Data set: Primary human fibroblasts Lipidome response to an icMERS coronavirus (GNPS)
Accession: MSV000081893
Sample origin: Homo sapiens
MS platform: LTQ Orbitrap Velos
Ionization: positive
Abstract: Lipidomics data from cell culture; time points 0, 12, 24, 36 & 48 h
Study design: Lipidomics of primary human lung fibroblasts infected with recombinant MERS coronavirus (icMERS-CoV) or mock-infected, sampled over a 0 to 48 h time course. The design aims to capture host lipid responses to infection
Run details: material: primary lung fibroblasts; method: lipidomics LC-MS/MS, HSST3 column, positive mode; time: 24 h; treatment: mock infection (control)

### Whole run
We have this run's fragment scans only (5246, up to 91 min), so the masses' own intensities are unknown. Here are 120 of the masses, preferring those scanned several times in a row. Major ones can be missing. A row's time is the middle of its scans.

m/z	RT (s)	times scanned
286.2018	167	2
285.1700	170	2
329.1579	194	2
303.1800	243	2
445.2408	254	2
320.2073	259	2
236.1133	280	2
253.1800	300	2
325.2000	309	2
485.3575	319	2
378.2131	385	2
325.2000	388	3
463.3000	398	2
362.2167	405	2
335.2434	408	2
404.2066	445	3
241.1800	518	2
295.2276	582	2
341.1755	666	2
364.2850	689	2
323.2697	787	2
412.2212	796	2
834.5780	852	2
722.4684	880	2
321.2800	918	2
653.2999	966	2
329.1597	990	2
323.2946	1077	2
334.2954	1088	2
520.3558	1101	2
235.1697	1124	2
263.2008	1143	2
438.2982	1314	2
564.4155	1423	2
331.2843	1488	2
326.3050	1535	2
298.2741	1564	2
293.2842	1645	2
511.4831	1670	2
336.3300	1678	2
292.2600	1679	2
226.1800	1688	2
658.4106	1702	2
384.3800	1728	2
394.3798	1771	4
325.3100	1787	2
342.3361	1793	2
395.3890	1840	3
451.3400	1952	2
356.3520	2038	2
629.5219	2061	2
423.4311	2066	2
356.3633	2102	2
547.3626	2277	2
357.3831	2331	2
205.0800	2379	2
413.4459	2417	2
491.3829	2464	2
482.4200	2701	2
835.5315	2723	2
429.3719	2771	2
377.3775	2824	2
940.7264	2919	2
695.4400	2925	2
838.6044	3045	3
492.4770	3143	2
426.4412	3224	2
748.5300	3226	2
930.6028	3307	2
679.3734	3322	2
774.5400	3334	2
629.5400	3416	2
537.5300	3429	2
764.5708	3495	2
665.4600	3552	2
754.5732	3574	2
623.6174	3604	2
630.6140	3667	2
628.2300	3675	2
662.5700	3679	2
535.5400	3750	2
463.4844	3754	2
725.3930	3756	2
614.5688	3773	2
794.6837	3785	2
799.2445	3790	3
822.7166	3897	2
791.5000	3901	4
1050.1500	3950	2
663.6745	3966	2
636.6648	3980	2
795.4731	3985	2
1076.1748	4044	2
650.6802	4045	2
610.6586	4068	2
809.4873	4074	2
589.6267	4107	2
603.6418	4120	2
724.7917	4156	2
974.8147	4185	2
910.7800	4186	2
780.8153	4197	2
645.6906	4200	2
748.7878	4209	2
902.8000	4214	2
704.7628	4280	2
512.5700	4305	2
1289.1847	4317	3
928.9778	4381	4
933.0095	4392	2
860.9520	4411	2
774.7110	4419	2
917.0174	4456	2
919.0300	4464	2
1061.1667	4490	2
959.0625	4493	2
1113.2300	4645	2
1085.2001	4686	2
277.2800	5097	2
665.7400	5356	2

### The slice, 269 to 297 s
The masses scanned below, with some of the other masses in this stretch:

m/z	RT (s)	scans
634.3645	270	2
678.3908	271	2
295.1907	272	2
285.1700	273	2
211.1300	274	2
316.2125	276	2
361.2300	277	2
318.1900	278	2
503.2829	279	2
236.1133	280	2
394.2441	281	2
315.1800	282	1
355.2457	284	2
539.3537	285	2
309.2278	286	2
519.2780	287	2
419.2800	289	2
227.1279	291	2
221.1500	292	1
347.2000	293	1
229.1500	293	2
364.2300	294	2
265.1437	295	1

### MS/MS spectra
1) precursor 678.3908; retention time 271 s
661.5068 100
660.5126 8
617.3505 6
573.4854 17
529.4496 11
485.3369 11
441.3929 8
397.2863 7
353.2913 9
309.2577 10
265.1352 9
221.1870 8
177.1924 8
The ion is C29H60NO16+. This scan alone may not settle the call. Much of the strong signal is not assigned to this ion.

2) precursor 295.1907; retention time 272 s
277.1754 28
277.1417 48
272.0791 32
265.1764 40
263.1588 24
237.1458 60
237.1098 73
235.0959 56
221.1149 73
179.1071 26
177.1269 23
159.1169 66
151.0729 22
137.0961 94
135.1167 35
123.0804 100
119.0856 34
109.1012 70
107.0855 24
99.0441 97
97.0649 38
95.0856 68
Ion C17H27O4+, likely [M+H]+ of C17H26O4; structure open. (p = 0.75).
Peaks: 179.1071 = C11H15O2+ | 177.1269 = C12H17O+ | 159.1169 = C12H15+ | 137.0961 = C9H13O+ | 135.1167 = C10H15+ | 123.0804 = C8H11O+ | 119.0856 = C9H11+ | 109.1012 = C8H13+ | 107.0855 = C8H11+ | 99.0441 = C5H7O2+ | 97.0649 = C6H9O+ | 95.0856 = C7H11+

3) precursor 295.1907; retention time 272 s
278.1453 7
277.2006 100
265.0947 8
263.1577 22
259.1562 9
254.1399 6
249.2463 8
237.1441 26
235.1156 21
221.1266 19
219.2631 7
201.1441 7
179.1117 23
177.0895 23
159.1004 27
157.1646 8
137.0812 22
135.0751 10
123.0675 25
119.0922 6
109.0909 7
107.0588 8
The ion is C17H27O4+. This scan alone may not settle the call. Much of the strong signal is not assigned to this ion.

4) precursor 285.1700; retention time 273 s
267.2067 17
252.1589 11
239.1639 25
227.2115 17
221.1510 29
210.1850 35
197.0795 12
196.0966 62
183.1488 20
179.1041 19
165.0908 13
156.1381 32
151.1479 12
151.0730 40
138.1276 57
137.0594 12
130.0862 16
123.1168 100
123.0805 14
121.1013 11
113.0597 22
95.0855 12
Tentative composition C15H25O5+. This scan alone may not settle the call.

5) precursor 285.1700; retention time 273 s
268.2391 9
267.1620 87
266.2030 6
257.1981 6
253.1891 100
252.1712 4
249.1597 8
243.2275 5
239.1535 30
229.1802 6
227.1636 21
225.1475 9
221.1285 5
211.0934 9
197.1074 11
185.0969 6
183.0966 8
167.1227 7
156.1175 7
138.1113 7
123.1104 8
Tentative composition C15H25O5+. Much of the strong signal is not assigned to this ion.

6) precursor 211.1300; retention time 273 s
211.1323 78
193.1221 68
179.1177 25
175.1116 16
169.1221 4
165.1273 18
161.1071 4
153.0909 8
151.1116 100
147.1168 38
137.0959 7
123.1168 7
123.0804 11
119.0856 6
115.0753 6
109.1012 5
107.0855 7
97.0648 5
The ion is C12H19O3+. (p = 0.92).
Peaks: 211.1323 = C12H19O3+ (precursor) | 193.1221 = C12H17O2+ loss of H2O | 175.1116 = C12H15O+ loss of 2 H2O | 169.1221 = C10H17O2+ loss of C2H2O | 165.1273 = C11H17O+ loss of CH2O2 | 153.0909 = C9H13O2+ loss of C3H6O | 151.1116 = C10H15O+ loss of C2H4O2 | 147.1168 = C11H15+ loss of CH2O2 + H2O | 137.0959 = C9H13O+ loss of C3H6O2 | 123.1168 = C9H15+ loss of C3H4O3 | 123.0804 = C8H11O+ loss of C4H8O2 | 119.0856 = C9H11+ loss of C3H8O3 | 115.0753 = C6H11O2+ loss of C6H8O | 109.1012 = C8H13+ | 107.0855 = C8H11+ | 97.0648 = C6H9O+

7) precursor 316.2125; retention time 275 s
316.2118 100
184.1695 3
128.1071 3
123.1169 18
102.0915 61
Ion C16H30NO5+, likely [M+H]+ of C16H29NO5; structure open. (p = 0.90).
Ranked candidates for C16H29NO5 [M+H]+: COC(=O)CCC(=O)OCCN1C(C)(C)CC(O)CC1(C)C, p=11% | CC1(C)CC(OC(=O)CCCC(=O)O)CC(C)(C)N1CCO (in silico), p=3% | COC(=O)CCC(=O)OC1CC(C)(C)N(CCO)C(C)(C)C1 (in silico), p=3% | other, p=83%
Peaks: 316.2118 = C16H30NO5+ (precursor) | 184.1695 = C11H22NO+ | 128.1071 = C7H14NO+ | 123.1169 = C9H15+ | 102.0915 = C5H12NO+

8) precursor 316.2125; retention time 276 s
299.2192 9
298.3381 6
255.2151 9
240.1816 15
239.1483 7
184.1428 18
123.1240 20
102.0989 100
The ion is C16H30NO5+. This scan alone may not settle the call. Much of the strong signal is not assigned to this ion.

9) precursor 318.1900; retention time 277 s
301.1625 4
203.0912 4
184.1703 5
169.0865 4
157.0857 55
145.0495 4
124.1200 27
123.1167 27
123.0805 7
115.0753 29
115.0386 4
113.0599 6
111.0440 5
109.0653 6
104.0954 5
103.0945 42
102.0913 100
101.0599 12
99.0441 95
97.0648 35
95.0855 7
Tentative composition C15H28NO6+. (p = 0.50).
Peaks: 301.1625 = C15H25O6+ loss of NH3 | 203.0912 = C9H15O5+ | 184.1703 = C11H22NO+ | 169.0865 = C9H13O3+ | 157.0857 = C8H13O3+ | 145.0495 = C6H9O4+ | 123.1167 = C9H15+ | 123.0805 = C8H11O+ | 115.0753 = C6H11O2+ | 115.0386 = C5H7O3+ | 113.0599 = C6H9O2+ | 111.0440 = C6H7O2+ | 109.0653 = C7H9O+ | 101.0599 = C5H9O2+ | 99.0441 = C5H7O2+ | 97.0648 = C6H9O+ | 95.0855 = C7H11+

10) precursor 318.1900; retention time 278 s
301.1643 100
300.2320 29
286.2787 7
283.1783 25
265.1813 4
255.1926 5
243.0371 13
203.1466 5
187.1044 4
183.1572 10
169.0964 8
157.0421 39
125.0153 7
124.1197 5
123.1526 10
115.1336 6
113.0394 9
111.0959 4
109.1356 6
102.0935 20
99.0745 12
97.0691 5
Mass differences fit NH3 to 301.1643. By mass alone: 113.0394 C9H5+.

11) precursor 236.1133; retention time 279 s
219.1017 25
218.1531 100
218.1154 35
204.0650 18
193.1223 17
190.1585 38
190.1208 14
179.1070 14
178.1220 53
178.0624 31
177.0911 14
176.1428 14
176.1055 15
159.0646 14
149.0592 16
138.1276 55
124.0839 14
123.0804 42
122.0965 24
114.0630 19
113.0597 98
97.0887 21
Tentative composition C9H18NO6+. This scan alone may not settle the call.

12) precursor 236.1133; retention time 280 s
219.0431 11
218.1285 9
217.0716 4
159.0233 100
Tentative composition C9H18NO6+. This scan alone may not settle the call. Much of the strong signal is not assigned to this ion.

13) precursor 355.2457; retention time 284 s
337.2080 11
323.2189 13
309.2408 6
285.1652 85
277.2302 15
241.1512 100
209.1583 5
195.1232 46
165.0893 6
Mass differences fit CH4O to 323.2189.

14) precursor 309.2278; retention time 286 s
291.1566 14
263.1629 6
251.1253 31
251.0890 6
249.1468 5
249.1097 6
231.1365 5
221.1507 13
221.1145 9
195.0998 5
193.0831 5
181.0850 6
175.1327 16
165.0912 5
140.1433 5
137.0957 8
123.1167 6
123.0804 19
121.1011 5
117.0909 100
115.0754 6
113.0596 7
Ion C15H33O6+, likely [M+H]+ of C15H32O6; structure open. (p = 0.85).
Peaks: 175.1327 = C9H19O3+ | 165.0912 = C10H13O2+ | 137.0957 = C9H13O+ | 123.1167 = C9H15+ | 123.0804 = C8H11O+ | 121.1011 = C9H13+ | 117.0909 = C6H13O2+ | 115.0754 = C6H11O2+ | 113.0596 = C6H9O2+

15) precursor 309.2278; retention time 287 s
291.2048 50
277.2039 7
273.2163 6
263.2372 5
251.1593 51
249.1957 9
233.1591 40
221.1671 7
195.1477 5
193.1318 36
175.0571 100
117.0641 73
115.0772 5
Tentative composition C15H33O6+. This scan alone may not settle the call. Much of the strong signal is not assigned to this ion.

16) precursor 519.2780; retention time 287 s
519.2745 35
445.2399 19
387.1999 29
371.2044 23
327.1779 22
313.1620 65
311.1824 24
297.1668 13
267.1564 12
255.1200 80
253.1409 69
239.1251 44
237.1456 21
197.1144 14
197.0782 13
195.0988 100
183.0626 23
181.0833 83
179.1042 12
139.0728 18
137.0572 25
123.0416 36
Formula candidates: C23H44NaO11+, score 0.08.

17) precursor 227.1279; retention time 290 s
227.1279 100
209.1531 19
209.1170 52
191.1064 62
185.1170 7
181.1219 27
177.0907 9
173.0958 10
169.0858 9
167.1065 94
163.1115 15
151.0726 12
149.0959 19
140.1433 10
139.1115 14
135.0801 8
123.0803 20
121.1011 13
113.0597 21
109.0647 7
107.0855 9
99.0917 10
Ion C12H19O4+, likely [M+H]+ of C12H18O4; structure open. (p = 0.90).
Peaks: 227.1279 = C12H19O4+ (precursor) | 209.1170 = C12H17O3+ loss of H2O | 191.1064 = C12H15O2+ loss of 2 H2O | 185.1170 = C10H17O3+ loss of C2H2O | 181.1219 = C11H17O2+ loss of CH2O2 | 177.0907 = C11H13O2+ | 173.0958 = C12H13O+ loss of 3 H2O | 169.0858 = C9H13O3+ loss of C3H6O | 167.1065 = C10H15O2+ loss of C2H4O2 | 163.1115 = C11H15O+ loss of CH2O2 + H2O | 149.0959 = C10H13O+ loss of C2H6O3 | 139.1115 = C9H15O+ loss of C3H4O3 | 135.0801 = C9H11O+ loss of C3H8O3 | 123.0803 = C8H11O+ | 121.1011 = C9H13+ | 113.0597 = C6H9O2+ | 109.0647 = C7H9O+ | 107.0855 = C8H11+

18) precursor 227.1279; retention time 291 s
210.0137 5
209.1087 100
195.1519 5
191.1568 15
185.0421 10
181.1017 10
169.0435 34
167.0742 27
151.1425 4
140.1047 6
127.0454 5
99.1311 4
The ion is C12H19O4+. This scan alone may not settle the call. Much of the strong signal is not assigned to this ion.

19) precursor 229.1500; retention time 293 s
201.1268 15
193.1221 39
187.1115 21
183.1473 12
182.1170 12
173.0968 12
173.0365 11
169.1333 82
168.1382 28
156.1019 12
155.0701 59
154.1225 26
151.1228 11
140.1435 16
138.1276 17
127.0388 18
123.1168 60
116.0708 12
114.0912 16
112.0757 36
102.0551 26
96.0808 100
By mass alone: 151.1228 C9H15N2+, 140.1435 C9H18N+, 138.1276 C9H16N+, 96.0808 C6H10N+.

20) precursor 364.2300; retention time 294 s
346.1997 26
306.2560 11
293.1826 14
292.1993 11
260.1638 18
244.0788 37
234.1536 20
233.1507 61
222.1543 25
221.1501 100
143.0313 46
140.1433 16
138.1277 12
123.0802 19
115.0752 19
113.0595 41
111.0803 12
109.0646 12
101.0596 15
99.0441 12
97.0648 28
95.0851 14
By mass alone: 140.1433 C9H18N+, 138.1277 C9H16N+.

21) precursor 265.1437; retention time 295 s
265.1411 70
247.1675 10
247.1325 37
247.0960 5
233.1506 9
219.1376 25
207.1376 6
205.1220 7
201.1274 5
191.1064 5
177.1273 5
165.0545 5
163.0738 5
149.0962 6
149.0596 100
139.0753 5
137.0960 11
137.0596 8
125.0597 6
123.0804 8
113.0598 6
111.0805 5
Ion C15H21O4+, likely [M+H]+ of C15H20O4; structure open. (p = 0.95).
Peaks: 265.1411 = C15H21O4+ (precursor) | 247.1325 = C15H19O3+ loss of H2O | 219.1376 = C14H19O2+ loss of CH2O2 | 207.1376 = C13H19O2+ loss of C2H2O2 | 205.1220 = C13H17O2+ loss of C2H4O2 | 201.1274 = C14H17O+ loss of CH2O2 + H2O | 191.1064 = C12H15O2+ loss of C3H6O2 | 177.1273 = C12H17O+ loss of C3H4O3 | 165.0545 = C9H9O3+ | 149.0962 = C10H13O+ | 149.0596 = C9H9O2+ | 139.0753 = C8H11O2+ | 137.0960 = C9H13O+ | 137.0596 = C8H9O2+ | 125.0597 = C7H9O2+ | 123.0804 = C8H11O+ | 113.0598 = C6H9O2+ | 111.0805 = C7H11O+

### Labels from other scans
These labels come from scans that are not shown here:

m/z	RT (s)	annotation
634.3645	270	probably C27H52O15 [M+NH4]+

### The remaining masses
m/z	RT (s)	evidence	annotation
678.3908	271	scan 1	probably C29H60NO16+ (the spectrum may be mixed)
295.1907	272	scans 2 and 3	probably C17H26O4 [M+H]+
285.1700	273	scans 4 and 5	tentatively C15H25O5+
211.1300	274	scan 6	C12H19O3+
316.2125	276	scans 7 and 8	probably C16H29NO5 [M+H]+
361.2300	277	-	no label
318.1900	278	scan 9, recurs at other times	tentatively C15H28NO6+ (perhaps background, or a peak's tail)
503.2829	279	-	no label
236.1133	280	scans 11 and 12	tentatively C9H18NO6+
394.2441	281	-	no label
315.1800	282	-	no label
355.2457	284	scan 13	no label
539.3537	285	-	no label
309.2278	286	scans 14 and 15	probably C15H32O6 [M+H]+
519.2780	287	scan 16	no label
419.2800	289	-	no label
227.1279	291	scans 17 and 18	probably C12H18O4 [M+H]+
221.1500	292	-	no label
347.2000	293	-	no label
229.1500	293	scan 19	no label
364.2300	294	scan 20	no label
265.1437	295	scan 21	probably C15H20O4 [M+H]+